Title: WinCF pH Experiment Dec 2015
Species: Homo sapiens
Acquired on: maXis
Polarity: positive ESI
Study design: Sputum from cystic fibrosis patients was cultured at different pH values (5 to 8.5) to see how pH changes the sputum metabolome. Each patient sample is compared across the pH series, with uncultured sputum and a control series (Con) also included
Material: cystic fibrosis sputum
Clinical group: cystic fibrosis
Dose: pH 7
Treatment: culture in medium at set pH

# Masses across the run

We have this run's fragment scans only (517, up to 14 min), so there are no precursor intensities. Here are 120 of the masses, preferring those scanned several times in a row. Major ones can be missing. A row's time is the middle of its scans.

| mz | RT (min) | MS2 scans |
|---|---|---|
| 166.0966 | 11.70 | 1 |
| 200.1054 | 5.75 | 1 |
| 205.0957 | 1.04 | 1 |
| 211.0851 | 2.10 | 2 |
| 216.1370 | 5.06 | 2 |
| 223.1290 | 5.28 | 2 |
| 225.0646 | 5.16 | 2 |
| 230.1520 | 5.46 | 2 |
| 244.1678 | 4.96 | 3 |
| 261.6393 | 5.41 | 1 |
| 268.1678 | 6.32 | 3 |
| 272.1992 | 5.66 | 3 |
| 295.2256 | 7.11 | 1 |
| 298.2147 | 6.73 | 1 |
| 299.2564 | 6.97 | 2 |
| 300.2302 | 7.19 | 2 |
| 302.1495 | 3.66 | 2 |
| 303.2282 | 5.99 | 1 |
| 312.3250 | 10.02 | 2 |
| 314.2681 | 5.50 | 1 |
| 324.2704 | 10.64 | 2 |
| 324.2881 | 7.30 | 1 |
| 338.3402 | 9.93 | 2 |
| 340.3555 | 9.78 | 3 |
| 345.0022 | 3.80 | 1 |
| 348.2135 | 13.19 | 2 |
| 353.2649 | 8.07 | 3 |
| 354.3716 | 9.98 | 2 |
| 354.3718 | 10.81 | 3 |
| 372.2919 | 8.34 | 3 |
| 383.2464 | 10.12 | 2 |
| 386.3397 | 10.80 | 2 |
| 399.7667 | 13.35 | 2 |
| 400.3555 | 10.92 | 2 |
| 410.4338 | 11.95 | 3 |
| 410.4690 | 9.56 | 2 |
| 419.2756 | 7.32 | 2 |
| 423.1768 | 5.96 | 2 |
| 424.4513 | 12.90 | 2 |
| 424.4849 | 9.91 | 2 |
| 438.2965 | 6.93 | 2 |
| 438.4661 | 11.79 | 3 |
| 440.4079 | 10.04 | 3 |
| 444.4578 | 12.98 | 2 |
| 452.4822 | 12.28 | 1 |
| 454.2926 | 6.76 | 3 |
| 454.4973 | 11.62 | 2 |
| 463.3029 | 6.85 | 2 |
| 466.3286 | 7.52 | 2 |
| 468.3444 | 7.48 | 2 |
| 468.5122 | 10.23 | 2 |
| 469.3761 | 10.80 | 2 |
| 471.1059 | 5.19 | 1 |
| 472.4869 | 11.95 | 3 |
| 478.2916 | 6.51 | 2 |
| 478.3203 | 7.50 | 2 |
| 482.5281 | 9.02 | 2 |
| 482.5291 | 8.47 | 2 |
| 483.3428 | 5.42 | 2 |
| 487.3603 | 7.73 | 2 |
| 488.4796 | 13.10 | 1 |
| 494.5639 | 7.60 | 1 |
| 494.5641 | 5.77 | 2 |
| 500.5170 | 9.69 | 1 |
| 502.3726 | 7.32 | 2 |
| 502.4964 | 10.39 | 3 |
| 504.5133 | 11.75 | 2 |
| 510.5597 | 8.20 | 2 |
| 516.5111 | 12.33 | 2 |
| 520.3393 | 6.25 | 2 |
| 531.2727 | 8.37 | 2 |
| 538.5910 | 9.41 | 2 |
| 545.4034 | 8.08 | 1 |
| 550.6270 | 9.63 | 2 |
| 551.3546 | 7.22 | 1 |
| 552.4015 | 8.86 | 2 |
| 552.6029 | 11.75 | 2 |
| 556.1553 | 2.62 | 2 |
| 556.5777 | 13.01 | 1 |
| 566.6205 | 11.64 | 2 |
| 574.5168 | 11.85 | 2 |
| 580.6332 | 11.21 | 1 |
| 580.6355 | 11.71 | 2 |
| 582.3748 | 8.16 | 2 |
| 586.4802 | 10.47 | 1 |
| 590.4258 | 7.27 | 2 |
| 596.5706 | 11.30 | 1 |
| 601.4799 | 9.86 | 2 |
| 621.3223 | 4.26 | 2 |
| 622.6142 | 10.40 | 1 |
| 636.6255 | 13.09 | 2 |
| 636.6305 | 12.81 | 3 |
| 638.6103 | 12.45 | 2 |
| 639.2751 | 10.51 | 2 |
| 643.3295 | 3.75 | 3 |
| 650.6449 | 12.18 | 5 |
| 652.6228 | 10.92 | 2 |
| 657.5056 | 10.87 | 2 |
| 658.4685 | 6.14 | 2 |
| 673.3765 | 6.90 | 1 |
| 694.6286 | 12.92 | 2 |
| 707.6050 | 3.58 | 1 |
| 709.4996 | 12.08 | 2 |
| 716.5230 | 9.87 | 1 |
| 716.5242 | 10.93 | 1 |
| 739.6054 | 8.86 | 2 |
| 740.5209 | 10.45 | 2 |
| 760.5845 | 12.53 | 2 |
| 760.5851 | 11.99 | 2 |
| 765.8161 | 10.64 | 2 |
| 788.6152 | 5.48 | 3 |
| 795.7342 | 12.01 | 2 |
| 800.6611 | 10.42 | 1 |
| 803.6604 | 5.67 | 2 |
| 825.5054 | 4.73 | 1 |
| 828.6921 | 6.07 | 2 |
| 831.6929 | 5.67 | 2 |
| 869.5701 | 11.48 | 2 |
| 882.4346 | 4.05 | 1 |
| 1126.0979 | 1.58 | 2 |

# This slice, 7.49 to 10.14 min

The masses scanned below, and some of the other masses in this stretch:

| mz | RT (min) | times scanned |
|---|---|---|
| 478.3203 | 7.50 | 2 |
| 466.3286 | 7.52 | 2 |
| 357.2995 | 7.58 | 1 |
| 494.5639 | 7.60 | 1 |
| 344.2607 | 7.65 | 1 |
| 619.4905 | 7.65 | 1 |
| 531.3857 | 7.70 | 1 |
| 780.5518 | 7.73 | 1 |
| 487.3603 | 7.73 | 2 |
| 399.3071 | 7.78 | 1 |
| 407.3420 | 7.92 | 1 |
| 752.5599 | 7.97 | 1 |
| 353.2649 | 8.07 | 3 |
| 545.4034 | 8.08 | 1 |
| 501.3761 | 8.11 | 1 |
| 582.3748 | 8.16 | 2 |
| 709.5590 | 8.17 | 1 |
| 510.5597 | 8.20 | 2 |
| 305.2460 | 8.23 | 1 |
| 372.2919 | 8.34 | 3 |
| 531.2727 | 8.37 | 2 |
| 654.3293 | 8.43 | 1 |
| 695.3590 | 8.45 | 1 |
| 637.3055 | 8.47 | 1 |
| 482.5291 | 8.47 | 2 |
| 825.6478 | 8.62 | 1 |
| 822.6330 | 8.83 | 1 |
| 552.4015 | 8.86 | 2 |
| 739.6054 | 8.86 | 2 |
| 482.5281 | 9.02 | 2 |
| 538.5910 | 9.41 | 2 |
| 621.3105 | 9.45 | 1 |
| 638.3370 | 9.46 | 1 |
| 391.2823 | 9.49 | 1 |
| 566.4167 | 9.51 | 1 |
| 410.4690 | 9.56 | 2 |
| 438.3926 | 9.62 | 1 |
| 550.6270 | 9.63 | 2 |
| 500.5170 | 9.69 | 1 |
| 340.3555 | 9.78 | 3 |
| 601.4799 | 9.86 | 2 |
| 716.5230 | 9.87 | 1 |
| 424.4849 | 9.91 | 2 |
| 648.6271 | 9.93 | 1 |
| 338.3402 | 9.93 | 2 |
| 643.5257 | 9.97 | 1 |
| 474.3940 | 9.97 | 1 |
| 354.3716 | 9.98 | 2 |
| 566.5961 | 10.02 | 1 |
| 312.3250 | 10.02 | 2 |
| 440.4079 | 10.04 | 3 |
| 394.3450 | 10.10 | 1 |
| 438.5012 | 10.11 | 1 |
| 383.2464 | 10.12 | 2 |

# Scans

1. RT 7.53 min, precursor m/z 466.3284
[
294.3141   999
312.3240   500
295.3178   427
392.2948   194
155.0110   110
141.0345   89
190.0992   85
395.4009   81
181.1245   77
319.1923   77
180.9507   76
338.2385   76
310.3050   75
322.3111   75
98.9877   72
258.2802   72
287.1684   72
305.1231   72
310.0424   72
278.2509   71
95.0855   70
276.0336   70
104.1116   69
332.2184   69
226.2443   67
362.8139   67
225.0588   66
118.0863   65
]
Tentatively the lipid LPE O-18:1 (C23H48NO6P, [M+H]+). This scan alone may not settle the call. (p = 0.55).
Peaks: 95.0855 C7H11+; 118.0863 C5H12NO2+; 294.3141 C20H40N+; 312.3240 C20H42NO+; 322.3111 C21H40NO+

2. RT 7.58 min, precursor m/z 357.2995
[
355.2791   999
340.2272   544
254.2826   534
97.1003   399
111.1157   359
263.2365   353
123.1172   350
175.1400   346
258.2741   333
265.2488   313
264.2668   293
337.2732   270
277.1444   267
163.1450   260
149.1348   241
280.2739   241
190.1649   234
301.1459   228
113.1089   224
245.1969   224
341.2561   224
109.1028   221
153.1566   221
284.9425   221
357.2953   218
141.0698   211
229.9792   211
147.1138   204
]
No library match. No confident formula. By mass alone: 141.0698 C11H9+, 123.1172 C9H15+, 111.1157 C8H15+, 97.1003 C7H13+.

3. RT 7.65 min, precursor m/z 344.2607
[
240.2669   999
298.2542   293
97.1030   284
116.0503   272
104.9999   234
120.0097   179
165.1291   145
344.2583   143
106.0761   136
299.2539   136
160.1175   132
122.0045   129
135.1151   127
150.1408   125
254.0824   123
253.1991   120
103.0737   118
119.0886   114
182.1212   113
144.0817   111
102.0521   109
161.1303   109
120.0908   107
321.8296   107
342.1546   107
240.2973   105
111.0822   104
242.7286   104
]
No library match. Ranked ion formulas (unconfirmed): C19H38NO2S+, score 0.10. Neutral losses: C3H9NO2 to 253.1991.

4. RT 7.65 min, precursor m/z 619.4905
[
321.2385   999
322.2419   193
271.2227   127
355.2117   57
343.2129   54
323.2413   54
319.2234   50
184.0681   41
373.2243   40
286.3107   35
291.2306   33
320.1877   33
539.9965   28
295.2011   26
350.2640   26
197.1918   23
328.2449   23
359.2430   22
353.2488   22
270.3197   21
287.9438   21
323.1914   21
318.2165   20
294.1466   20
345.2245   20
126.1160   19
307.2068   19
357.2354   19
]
Ion formula probably C36H68NaO6+. (p = 0.82).
Peaks: 321.2385 C18H34NaO3+; 323.2413 C16H35O6+

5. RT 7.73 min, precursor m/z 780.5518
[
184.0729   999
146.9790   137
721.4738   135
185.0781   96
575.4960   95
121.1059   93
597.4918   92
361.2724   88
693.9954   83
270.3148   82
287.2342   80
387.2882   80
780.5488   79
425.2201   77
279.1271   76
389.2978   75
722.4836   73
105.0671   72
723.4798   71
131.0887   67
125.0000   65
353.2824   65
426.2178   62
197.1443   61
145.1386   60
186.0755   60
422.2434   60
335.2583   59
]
Probably PC 36:5, C44H78NO8P, as [M+H]+. (p = 0.82).
Peaks: 125.0000 C2H6O4P+; 184.0729 C5H15NO4P+; 270.3148 C18H40N+; 287.2342 C20H31O+; 335.2583 C21H35O3+; 361.2724 C23H37O3+; 387.2882 C25H39O3+; 425.2201 C26H34O3P+; 721.4738 C41H70O8P+; 780.5488 C44H79NO8P+ (precursor)

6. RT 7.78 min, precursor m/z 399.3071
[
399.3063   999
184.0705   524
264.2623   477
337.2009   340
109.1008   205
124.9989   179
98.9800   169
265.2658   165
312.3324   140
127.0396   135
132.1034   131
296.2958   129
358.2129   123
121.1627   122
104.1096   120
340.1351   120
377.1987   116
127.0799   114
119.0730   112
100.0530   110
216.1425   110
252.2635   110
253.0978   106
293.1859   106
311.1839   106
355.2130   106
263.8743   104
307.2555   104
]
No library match. No confident formula. By mass alone: 109.1008 C8H13+.

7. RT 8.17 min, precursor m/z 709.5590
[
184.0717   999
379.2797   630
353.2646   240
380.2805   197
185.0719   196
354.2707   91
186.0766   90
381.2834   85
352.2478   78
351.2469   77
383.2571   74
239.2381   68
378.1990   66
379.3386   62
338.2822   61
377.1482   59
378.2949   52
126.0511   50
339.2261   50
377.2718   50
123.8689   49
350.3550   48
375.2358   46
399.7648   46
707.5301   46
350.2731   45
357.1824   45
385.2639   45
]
Tentatively the lipid SM 36:3;O2 (C41H79N2O6P, [M+H-H2O]+). (p = 0.63).
Peaks: 184.0717 C5H15NO4P+

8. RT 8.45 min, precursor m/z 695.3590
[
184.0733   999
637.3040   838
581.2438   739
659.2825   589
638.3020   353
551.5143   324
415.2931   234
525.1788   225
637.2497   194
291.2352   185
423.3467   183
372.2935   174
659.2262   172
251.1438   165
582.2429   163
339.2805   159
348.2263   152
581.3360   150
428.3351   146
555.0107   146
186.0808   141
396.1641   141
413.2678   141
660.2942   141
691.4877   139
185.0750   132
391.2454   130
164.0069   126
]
Ion C39H45F2N8O2+; neutral C39H44F2N8O2, RDBE 21; structure open.
Peaks: 291.2352 C14H29F2N4+; 396.1641 C21H20F2N5O+; 525.1788 C29H23F2N6O2+; 581.2438 C33H31F2N6O2+; 582.2429 C32H30F2N7O2+; 637.3040 C37H39F2N6O2+; 638.3020 C36H38F2N7O2+

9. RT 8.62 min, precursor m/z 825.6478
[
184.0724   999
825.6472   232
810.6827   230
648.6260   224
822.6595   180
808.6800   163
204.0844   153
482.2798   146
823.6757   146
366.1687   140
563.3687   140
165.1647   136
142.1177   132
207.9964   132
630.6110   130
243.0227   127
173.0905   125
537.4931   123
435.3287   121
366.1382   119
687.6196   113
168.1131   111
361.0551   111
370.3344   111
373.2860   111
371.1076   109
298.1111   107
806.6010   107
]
Ion formula probably C47H90N2O7P+. This scan alone may not settle the call.

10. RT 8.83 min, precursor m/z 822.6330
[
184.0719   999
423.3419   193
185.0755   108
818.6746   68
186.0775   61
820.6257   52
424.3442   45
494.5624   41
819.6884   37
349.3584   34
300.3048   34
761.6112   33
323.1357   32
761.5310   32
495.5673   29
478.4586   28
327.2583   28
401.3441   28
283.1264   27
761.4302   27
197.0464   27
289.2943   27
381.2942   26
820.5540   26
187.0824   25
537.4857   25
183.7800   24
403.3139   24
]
[M+H]+ of PC O-40:5, C48H88NO7P (rule-based lipid annotation).
Peaks: 184.0719 C5H15NO4P+; 494.5624 C34H72N+

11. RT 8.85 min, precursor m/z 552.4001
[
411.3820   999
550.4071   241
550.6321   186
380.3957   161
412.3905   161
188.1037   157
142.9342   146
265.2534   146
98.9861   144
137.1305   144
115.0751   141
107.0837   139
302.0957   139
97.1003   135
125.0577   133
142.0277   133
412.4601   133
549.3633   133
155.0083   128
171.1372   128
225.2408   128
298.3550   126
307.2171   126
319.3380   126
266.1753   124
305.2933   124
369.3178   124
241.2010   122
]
lysophosphatidylethanolamine; LPE 23:0; C28H58NO7P; [M+H]+.
Peaks: 97.1003 C7H13+; 115.0751 C6H11O2+; 171.1372 C10H19O2+; 265.2534 C18H33O+; 266.1753 C15H24NO3+; 411.3820 C26H51O3+

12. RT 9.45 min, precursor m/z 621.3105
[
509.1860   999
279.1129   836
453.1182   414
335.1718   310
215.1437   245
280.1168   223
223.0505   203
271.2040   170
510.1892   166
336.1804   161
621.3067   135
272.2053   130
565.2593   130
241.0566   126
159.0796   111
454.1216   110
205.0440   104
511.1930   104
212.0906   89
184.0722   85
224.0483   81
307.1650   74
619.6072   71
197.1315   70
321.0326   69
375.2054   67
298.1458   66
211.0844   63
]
Ion C33H51O7P2+, likely [M+H]+ of C33H50O7P2; structure open. (p = 0.95).
Chance of each structure for C33H50O7P2 [M+H]+: 0.45 CC(C)(C)c1ccc(OP2OCC3(CO2)COP(=O)(Oc2ccc(C(C)(C)C)cc2C(C)(C)C)OC3)c(C(C)(C)C)c1; 0.55 other
Peaks: 159.0796 C11H11O+; 197.1315 C15H17+; 215.1437 C15H19O+; 223.0505 C11H12O3P+; 271.2040 C19H27O+; 335.1718 C12H33O6P2+; 453.1182 C21H27O7P2+; 509.1860 C25H35O7P2+; 621.3067 C33H51O7P2+ (precursor)

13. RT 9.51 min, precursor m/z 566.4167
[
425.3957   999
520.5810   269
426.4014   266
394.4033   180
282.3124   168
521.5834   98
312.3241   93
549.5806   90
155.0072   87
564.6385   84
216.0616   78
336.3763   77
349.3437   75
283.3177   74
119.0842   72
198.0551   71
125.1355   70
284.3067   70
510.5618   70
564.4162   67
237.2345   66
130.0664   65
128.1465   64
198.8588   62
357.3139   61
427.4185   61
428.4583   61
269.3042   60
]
Fragments are those of a lysophosphatidylethanolamine. Mass fits LPE 24:0, C29H60NO7P, as [M+H]+.
Peaks: 119.0842 C9H11+; 216.0616 C5H15NO6P+; 312.3241 C20H42NO+; 349.3437 C24H45O+; 394.4033 C26H52NO+; 425.3957 C27H53O3+

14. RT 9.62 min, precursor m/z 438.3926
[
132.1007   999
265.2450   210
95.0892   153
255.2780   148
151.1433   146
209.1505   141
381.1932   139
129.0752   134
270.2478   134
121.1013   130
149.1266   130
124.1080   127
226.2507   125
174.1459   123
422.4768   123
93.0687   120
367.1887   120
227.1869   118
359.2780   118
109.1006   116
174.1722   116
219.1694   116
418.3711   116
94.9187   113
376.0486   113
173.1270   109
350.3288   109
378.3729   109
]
Ion formula probably C27H52NO3+. Much of the strong signal is not assigned to this ion.

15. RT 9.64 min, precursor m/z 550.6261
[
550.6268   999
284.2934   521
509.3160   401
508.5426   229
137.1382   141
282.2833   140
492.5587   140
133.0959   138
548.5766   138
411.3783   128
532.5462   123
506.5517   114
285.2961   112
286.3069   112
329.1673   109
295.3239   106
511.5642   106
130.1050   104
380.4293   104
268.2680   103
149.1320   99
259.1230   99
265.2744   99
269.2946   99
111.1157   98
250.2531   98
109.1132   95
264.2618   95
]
Ion formula probably C38H80N+. Much of the strong signal is not assigned to this ion.

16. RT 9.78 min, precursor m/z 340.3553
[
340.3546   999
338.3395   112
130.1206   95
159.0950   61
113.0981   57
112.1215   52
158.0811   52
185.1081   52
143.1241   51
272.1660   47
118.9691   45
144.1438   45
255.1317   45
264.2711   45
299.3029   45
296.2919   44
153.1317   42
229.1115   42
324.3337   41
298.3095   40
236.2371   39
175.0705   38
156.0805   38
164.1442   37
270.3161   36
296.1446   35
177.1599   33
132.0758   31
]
Ion formula probably C22H46NO+.

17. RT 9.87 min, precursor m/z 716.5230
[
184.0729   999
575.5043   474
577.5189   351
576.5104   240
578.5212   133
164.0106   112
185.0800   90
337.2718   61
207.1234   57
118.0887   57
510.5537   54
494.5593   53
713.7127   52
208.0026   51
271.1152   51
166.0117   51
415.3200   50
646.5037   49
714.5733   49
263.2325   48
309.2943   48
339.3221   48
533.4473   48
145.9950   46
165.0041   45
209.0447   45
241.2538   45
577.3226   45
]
Ion formula probably C39H75NO8P+. (p = 0.59). Likely class: Glycerophospholipids.
Peaks: 164.0106 C4H7NO4P+; 166.0117 C7H4NO4+; 184.0729 C5H15NO4P+; 185.0800 C9H13O4+; 207.1234 C9H19O5+; 209.0447 C10H9O5+; 337.2718 C21H37O3+; 339.3221 C22H43O2+; 575.5043 C37H67O4+; 576.5104 C33H71NO4P+; 577.5189 C37H69O4+

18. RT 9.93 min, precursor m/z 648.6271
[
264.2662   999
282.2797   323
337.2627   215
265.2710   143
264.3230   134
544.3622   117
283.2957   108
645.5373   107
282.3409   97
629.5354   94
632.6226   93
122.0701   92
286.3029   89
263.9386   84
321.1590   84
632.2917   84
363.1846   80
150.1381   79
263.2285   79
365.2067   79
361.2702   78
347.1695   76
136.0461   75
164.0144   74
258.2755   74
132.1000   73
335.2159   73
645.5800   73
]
The fragments point to ceramide: Cer 18:1;O2/24:1, C42H81NO3, [M+H]+.
Peaks: 264.2662 C18H34N+; 282.2797 C18H36NO+

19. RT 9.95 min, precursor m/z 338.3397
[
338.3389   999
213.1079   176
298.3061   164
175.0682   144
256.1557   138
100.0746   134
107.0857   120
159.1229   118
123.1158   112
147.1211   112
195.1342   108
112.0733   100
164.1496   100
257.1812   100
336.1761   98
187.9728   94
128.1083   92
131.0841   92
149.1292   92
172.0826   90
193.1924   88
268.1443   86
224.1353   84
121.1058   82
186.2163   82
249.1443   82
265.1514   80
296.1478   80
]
Ion formula probably C22H44NO+.

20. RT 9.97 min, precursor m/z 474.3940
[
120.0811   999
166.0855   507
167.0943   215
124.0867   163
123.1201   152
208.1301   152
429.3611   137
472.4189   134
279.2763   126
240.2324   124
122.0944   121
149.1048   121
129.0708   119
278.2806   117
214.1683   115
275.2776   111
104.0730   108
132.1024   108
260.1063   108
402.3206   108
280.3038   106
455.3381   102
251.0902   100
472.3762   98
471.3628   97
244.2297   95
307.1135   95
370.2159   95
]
Ion formula probably C30H52NO3+. This scan alone may not settle the call. (p = 0.63).
Peaks: 120.0811 C8H10N+; 132.1024 C6H14NO2+; 166.0855 C9H12NO2+; 167.0943 C9H13NO2+•; 240.2324 C15H30NO+; 429.3611 C28H47NO2+•

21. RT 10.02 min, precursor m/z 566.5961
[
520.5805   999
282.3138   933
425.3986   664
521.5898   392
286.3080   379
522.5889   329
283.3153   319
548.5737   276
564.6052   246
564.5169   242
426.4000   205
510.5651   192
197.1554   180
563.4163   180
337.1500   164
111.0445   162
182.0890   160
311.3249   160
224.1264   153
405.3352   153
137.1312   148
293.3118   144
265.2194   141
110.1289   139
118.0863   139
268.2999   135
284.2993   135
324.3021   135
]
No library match. No confident formula. By mass alone: 118.0863 C5H12NO2+, 111.0445 C6H7O2+.

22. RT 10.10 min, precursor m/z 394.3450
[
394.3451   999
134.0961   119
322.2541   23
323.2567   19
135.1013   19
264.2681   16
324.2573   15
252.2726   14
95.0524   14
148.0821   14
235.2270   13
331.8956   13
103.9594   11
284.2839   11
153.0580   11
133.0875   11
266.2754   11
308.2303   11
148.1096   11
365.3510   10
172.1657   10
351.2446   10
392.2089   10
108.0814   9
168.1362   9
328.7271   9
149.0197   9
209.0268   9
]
Tentatively DODPA, CC(C)(C)CC(C)(C)c1ccc(Nc2ccc(C(C)(C)CC(C)(C)C)cc2)cc1 (C28H43N, [M+H]+). (p = 0.60). Likely class: Benzene and substituted derivatives.
Chance of each structure for C28H43N [M+H]+: 0.60 DODPA, CC(C)(C)CC(C)(C)c1ccc(Nc2ccc(C(C)(C)CC(C)(C)C)cc2)cc1; 0.05 CCC(C)CC(C)(C)c1ccc(Nc2ccc(C(C)(C)CC(C)(C)C)cc2)cc1; 0.35 other
Peaks: 108.0814 C7H10N+; 134.0961 C9H12N+; 264.2681 C18H34N+; 394.3451 C28H44N+ (precursor)

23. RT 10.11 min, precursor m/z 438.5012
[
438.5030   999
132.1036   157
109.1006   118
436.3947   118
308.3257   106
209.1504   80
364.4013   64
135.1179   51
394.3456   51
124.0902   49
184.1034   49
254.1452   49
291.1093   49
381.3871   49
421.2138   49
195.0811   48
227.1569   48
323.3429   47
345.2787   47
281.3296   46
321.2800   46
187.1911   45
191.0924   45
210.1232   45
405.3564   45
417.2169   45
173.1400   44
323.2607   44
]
Ion formula probably C30H64N+.

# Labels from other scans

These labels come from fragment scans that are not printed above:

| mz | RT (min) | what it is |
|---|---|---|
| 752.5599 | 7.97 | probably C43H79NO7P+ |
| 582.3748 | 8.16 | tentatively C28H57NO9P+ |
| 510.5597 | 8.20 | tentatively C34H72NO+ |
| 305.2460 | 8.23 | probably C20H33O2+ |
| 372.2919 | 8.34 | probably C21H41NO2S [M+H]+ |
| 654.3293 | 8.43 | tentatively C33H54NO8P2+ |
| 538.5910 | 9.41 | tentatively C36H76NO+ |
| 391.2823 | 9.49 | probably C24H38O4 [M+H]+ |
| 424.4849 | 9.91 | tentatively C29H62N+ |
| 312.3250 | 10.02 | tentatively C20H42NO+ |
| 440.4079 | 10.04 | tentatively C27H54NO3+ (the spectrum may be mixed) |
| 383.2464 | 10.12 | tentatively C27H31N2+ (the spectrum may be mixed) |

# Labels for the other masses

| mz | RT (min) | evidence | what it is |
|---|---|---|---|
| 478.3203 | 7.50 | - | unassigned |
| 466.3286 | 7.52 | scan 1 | tentatively LPE O-18:1, C23H48NO6P [M+H]+ |
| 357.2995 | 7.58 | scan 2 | unassigned |
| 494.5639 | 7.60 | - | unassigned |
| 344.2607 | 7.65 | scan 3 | unassigned |
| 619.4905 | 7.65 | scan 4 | tentatively C36H68NaO6+ |
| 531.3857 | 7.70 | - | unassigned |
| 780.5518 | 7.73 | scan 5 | likely PC 36:5, C44H78NO8P [M+H]+ |
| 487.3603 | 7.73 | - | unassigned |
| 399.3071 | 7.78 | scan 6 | unassigned |
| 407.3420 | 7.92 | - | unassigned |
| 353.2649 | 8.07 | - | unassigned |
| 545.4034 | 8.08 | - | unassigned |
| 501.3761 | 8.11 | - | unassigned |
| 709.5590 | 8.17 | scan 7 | tentatively SM 36:3;O2, C41H79N2O6P [M+H-H2O]+ |
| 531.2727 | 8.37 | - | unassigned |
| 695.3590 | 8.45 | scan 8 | C39H45F2N8O2+ |
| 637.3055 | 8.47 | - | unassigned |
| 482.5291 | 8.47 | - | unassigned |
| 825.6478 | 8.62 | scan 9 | tentatively C47H90N2O7P+ |
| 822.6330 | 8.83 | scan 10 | PC O-40:5, C48H88NO7P [M+H]+ |
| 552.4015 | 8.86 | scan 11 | LPE 23:0, C28H58NO7P [M+H]+ |
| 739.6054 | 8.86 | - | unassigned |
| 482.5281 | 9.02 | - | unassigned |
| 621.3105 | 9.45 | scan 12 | probably C33H50O7P2 [M+H]+ |
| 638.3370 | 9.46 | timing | probably [M+NH4]+ of the molecule that gives 621.3105 (C33H50O7P2) |
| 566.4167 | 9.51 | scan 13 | LPE 24:0, C29H60NO7P [M+H]+ |
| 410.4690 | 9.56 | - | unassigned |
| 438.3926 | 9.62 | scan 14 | tentatively C27H52NO3+ (the spectrum may be mixed) |
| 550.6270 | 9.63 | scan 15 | tentatively C38H80N+ (the spectrum may be mixed) |
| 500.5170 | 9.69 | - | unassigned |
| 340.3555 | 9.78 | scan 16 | tentatively C22H46NO+ |
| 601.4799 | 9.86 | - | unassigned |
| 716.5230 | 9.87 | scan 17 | tentatively C39H75NO8P+ |
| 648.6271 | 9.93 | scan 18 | Cer 18:1;O2/24:1, C42H81NO3 [M+H]+ |
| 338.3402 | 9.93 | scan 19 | tentatively C22H44NO+ |
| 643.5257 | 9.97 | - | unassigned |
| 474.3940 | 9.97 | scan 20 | tentatively C30H52NO3+ |
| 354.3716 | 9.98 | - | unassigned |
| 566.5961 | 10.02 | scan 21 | unassigned |
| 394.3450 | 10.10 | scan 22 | tentatively DODPA, C28H43N [M+H]+, usually a lab contaminant |
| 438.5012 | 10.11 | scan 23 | tentatively C30H64N+ |

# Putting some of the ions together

- At 9.45 min, 2 masses probably come from one molecule, C33H50O7P2: 621.3105 [M+H]+ and 638.3370 [M+NH4]+.